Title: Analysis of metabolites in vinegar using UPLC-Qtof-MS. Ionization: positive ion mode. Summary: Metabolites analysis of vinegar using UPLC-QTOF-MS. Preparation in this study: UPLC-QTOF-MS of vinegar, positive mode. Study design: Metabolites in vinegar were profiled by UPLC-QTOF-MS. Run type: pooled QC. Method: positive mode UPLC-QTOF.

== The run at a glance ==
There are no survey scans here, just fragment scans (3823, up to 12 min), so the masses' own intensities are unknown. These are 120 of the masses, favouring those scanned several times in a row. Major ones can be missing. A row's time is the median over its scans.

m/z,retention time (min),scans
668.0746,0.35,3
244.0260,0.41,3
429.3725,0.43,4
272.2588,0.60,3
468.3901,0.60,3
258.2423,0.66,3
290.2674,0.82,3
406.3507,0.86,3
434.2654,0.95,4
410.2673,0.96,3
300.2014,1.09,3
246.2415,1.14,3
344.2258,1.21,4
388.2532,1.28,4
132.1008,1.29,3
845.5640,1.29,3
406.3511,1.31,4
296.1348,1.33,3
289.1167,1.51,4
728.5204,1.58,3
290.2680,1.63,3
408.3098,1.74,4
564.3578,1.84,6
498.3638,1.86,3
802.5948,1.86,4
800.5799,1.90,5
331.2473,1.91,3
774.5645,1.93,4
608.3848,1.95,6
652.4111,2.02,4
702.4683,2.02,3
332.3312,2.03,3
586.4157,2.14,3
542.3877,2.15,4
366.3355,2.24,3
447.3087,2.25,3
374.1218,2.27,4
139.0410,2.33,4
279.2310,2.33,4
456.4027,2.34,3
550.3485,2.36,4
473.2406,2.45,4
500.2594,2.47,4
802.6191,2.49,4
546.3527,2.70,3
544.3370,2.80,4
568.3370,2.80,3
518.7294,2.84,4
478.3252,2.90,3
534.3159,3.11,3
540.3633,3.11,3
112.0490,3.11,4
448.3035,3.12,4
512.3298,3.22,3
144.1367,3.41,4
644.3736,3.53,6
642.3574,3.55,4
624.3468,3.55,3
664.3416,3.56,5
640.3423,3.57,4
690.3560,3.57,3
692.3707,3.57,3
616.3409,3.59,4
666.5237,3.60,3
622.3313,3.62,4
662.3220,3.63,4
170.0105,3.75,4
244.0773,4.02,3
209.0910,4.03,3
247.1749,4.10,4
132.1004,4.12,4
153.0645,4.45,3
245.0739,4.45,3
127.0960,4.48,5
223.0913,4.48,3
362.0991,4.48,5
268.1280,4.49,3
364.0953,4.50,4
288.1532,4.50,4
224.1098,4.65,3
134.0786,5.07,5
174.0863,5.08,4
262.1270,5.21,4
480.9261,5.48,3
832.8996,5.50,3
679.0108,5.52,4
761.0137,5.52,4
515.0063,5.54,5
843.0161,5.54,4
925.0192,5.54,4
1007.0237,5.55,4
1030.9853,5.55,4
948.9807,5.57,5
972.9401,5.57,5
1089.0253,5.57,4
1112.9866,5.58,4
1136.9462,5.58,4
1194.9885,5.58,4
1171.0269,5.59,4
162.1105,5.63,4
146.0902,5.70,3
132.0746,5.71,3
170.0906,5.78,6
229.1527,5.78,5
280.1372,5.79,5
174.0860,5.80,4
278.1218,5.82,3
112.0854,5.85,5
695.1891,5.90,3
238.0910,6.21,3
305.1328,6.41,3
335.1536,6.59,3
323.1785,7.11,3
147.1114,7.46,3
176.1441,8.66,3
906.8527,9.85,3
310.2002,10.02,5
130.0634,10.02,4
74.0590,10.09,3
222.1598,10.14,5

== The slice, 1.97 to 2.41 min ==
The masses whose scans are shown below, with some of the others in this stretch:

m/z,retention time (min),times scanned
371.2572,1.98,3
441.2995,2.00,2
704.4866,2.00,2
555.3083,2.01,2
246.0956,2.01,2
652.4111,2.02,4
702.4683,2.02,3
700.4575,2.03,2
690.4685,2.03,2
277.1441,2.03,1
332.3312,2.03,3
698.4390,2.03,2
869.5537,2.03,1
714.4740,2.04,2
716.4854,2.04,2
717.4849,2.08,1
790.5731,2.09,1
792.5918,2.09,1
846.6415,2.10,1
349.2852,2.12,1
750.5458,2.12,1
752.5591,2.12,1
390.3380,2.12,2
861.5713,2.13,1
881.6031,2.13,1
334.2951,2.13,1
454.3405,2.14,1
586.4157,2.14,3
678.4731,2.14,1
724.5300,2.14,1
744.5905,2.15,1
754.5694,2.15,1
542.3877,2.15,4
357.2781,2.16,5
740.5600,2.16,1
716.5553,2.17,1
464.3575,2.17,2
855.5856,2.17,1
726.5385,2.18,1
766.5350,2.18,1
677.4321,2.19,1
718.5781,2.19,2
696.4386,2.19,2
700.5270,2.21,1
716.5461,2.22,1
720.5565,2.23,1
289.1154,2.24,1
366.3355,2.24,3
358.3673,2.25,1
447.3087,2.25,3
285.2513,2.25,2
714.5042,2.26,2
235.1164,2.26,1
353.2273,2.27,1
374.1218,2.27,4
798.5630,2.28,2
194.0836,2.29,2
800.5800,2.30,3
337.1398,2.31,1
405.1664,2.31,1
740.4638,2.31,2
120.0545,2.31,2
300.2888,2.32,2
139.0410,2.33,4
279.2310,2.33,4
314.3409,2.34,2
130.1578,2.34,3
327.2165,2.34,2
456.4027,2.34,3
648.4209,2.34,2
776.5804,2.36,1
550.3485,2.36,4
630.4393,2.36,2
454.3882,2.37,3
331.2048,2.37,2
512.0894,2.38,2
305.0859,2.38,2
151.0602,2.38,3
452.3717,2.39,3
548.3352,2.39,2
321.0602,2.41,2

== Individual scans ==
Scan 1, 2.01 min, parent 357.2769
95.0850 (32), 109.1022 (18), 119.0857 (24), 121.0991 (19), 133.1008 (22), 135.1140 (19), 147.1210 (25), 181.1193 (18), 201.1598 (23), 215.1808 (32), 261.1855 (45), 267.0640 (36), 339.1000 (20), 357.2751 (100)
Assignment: Ion formula probably C24H37O2+.

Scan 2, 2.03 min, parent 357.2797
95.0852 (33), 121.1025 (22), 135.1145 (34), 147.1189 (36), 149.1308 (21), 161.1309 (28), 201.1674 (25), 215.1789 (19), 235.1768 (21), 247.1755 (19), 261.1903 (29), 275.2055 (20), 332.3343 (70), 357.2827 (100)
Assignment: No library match. Formula: undetermined.

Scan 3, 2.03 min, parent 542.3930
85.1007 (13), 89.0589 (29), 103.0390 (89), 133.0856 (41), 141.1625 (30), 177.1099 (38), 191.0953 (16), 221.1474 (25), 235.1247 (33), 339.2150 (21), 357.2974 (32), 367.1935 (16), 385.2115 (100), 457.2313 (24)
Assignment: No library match. Formula: undetermined. Low-mass fragments fit 141.1625 C10H21+, 89.0589 C4H9O2+, 85.1007 C6H13+.

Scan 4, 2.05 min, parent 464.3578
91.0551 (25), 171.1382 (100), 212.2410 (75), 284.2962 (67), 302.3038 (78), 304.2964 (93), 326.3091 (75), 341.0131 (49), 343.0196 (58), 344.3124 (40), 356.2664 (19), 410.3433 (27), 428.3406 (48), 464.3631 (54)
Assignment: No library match. Formula: undetermined. Neutral losses: 2 H2O to 428.3406, C6H10O5 to 302.3038, C6H12O6 to 284.2962.

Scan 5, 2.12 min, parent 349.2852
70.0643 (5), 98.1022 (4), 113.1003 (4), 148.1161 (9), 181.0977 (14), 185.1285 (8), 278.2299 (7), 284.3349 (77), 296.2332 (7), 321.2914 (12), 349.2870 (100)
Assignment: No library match. Formula: undetermined. Neutral losses: CO to 321.2914. Low-mass fragments fit 70.0643 C4H8N+.

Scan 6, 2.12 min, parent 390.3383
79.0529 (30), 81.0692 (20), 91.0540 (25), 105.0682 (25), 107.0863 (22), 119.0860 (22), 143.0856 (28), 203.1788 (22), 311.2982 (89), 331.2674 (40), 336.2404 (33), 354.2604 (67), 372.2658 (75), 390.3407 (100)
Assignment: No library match. Formula: undetermined. Neutral losses: C3H9N to 331.2674. Low-mass fragments fit 107.0863 C8H11+.

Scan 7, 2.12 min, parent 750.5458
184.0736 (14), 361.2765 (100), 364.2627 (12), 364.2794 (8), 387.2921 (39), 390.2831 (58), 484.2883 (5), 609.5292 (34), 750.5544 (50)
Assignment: Precursor ion composition C43H77NO7P+; no structure assigned.

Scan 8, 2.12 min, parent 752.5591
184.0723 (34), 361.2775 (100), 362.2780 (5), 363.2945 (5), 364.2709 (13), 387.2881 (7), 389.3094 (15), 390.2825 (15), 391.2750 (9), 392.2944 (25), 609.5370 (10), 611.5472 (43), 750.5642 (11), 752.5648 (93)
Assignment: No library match. Candidate ion formulas, none certain: C41H79NNaO9+, score 0.12. Neutral losses: C2H8NO4P to 611.5472.

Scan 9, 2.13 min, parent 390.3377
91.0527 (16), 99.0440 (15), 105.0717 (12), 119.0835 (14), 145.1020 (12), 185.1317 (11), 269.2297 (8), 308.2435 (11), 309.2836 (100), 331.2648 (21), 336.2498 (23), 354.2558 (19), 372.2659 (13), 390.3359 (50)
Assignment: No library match. Formula: undetermined. Neutral losses: C3H9N to 331.2648.

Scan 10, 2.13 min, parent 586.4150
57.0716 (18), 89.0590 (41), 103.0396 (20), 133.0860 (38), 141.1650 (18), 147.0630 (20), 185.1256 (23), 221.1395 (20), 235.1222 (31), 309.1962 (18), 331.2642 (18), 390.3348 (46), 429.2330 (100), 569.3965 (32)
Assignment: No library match. Formula: undetermined. Low-mass fragments fit 89.0590 C4H9O2+.

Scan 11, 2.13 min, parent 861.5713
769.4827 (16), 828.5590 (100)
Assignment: Ion formula probably C48H82N2O9P+.

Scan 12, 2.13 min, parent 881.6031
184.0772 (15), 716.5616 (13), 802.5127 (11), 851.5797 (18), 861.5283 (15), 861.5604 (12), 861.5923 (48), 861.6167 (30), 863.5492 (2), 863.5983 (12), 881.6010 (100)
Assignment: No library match. Formula: undetermined. Neutral losses: H2O to 863.5983, HF to 861.5923.

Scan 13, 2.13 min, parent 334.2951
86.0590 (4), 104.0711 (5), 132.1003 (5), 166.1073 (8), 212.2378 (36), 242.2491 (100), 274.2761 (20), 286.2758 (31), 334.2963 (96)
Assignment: C18H40NO4+; most likely C18H39NO4 as [M+H]+. No structure assigned.
Chance of each structure for C18H39NO4 [M+H]+:
12% CCCCCCCCCCCC[N+]([O-])(CCO)CCOCCO (in silico)
11% 3-[2,3-dihydroxypropyl(dodecyl)amino]propane-1,2-diol, CCCCCCCCCCCCN(CC(O)CO)CC(O)CO
77% not listed

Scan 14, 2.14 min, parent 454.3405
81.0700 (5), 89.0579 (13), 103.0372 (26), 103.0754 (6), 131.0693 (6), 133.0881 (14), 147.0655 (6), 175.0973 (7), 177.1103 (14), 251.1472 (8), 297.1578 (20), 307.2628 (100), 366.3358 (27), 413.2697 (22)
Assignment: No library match. Formula: undetermined. Low-mass fragments fit 103.0372 C4H7O3+, 89.0579 C4H9O2+.

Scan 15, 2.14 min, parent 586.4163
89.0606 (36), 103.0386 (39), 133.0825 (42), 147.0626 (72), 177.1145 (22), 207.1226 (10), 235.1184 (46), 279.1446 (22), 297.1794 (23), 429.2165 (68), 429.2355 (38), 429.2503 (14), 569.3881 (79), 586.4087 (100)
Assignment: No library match. Formula: undetermined. Neutral losses: NH3 to 569.3881. Low-mass fragments fit 89.0606 C4H9O2+.

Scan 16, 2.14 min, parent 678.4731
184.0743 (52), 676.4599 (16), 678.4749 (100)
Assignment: C35H69NO9P+; most likely C35H68NO9P as [M+H]+. No structure assigned.

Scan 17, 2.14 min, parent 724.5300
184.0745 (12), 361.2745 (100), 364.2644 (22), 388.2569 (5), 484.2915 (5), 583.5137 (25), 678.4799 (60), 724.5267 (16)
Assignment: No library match. Formula: undetermined. Neutral losses: C2H8NO4P to 583.5137.

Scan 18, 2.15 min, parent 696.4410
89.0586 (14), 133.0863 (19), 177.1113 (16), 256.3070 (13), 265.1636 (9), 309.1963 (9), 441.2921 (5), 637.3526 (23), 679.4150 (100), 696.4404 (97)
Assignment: The ion is C30H66NO16+.

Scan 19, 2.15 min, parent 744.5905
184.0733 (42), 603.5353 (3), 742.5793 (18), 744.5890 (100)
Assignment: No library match. Candidate ion formulas, none certain: C42H82NO9+, score 0.32; C49H78NO4+, score 0.12.

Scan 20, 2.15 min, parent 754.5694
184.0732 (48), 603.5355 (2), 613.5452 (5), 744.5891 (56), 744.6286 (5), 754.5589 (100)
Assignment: Ion formula probably C43H81NO7P+.

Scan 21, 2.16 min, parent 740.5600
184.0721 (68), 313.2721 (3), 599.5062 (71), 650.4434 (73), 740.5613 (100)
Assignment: Ion formula probably C42H79NO7P+.

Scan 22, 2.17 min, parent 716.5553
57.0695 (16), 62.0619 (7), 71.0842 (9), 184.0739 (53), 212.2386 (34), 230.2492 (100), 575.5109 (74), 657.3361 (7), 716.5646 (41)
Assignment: Level 3: PC O-32:2 | C40H78NO7P | [M+H]+. Sum composition; the individual chains are not resolved.

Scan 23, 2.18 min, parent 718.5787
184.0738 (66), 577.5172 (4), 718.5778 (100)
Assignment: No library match. Candidate ion formulas, none certain: C40H80NO9+, score 0.61; C39H81N3O6P+, score 0.10. If right, neutral C40H79NO9, [M+H]+.

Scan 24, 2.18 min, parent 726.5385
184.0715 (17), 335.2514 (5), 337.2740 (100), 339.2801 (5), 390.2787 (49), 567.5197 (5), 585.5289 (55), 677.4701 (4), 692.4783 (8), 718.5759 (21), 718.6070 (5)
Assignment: The ion is C41H77NO7P+. Class: Glycerophospholipids.

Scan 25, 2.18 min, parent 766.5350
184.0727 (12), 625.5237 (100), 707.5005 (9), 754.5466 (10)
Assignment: Precursor ion composition C43H77NO8P+; no structure assigned.

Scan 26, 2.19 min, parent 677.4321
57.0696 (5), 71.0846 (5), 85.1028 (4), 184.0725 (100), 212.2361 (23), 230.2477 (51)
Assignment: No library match. Formula: undetermined. Low-mass fragments fit 71.0846 C5H11+, 57.0696 C4H9+.

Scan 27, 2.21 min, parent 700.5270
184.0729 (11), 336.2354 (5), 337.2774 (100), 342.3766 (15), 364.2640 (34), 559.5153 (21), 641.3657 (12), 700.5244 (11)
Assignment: The ion is C39H75NO7P+. Class: Glycerophospholipids.

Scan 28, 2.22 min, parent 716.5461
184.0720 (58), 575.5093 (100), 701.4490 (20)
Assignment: A weak lead: PC O-32:2, C40H78NO7P, [M+H]+. A better scan would help confirm this.

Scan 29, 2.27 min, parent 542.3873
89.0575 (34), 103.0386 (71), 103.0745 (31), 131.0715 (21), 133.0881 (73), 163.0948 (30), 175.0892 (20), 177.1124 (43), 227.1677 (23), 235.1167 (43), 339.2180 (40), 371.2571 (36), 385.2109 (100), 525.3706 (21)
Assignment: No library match. Formula: undetermined. Low-mass fragments fit 89.0575 C4H9O2+.

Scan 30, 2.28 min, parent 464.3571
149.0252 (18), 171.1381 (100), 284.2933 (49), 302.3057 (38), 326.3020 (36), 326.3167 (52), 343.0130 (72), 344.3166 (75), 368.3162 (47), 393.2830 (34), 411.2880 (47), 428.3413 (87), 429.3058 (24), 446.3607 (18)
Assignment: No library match. Formula: undetermined. Neutral losses: C6H10O5 to 302.3057, C6H12O6 to 284.2933.

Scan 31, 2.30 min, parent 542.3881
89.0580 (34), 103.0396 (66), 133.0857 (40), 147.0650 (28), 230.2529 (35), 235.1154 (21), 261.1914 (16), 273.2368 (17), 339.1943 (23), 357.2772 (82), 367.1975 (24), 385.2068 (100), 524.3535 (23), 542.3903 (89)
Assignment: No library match. Formula: undetermined. Low-mass fragments fit 89.0580 C4H9O2+.

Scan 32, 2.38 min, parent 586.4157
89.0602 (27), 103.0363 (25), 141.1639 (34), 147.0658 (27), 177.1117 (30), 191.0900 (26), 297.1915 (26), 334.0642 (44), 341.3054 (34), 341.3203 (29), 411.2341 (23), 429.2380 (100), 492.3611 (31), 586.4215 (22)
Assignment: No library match. Formula: undetermined. Low-mass fragments fit 141.1639 C10H21+, 89.0602 C4H9O2+.

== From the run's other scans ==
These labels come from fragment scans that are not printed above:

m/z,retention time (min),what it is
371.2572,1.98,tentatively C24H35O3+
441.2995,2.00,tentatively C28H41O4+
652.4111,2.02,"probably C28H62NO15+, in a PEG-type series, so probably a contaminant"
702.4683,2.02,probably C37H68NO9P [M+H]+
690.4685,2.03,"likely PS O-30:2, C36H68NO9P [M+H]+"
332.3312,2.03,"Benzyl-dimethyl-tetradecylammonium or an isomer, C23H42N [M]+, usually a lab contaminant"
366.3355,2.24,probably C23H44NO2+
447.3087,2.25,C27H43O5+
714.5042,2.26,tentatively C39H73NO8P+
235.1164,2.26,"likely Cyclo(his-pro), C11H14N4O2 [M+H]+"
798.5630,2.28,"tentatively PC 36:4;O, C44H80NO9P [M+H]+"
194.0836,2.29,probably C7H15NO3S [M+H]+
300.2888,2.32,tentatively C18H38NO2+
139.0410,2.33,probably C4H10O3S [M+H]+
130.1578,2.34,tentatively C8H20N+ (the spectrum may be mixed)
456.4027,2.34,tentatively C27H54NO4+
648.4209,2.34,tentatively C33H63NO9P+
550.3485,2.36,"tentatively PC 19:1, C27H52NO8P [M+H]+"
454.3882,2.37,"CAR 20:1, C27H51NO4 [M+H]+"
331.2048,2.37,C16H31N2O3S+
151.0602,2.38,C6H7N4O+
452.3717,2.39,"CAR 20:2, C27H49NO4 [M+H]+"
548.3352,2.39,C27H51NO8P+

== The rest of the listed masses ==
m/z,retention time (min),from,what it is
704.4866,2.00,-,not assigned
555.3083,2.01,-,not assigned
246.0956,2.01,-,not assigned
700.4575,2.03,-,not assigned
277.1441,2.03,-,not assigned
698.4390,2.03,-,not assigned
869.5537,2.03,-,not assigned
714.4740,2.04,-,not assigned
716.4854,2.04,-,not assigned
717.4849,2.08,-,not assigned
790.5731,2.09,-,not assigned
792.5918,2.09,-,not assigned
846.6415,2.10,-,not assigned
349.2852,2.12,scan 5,not assigned
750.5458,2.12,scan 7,C43H77NO7P+
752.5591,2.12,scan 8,not assigned
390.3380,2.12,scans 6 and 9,not assigned
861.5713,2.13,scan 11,tentatively C48H82N2O9P+
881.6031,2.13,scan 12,not assigned
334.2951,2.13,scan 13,probably C18H39NO4 [M+H]+
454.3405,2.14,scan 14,not assigned
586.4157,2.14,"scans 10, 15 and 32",not assigned
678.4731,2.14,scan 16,probably C35H68NO9P [M+H]+
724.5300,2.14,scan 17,not assigned
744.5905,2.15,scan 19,not assigned
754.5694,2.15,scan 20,tentatively C43H81NO7P+
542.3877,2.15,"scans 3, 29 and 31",not assigned
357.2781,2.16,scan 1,tentatively C24H37O2+
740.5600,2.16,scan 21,tentatively C42H79NO7P+
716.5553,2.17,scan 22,"PC O-32:2, C40H78NO7P [M+H]+"
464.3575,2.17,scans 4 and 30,not assigned
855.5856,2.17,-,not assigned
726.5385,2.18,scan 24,C41H77NO7P+
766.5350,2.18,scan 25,C43H77NO8P+
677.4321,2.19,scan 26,not assigned
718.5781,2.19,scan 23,not assigned
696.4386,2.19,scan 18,"probably C30H66NO16+, in a PEG-type series, so probably a contaminant"
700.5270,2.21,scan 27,C39H75NO7P+
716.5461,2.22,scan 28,"tentatively PC O-32:2, C40H78NO7P [M+H]+"
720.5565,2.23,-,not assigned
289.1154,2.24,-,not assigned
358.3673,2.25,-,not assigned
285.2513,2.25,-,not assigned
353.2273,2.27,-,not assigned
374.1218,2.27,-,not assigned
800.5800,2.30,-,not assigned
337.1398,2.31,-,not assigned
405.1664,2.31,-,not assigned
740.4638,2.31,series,"probably an ethoxylated polymer, in a series 44.026 Da apart in neutral mass"
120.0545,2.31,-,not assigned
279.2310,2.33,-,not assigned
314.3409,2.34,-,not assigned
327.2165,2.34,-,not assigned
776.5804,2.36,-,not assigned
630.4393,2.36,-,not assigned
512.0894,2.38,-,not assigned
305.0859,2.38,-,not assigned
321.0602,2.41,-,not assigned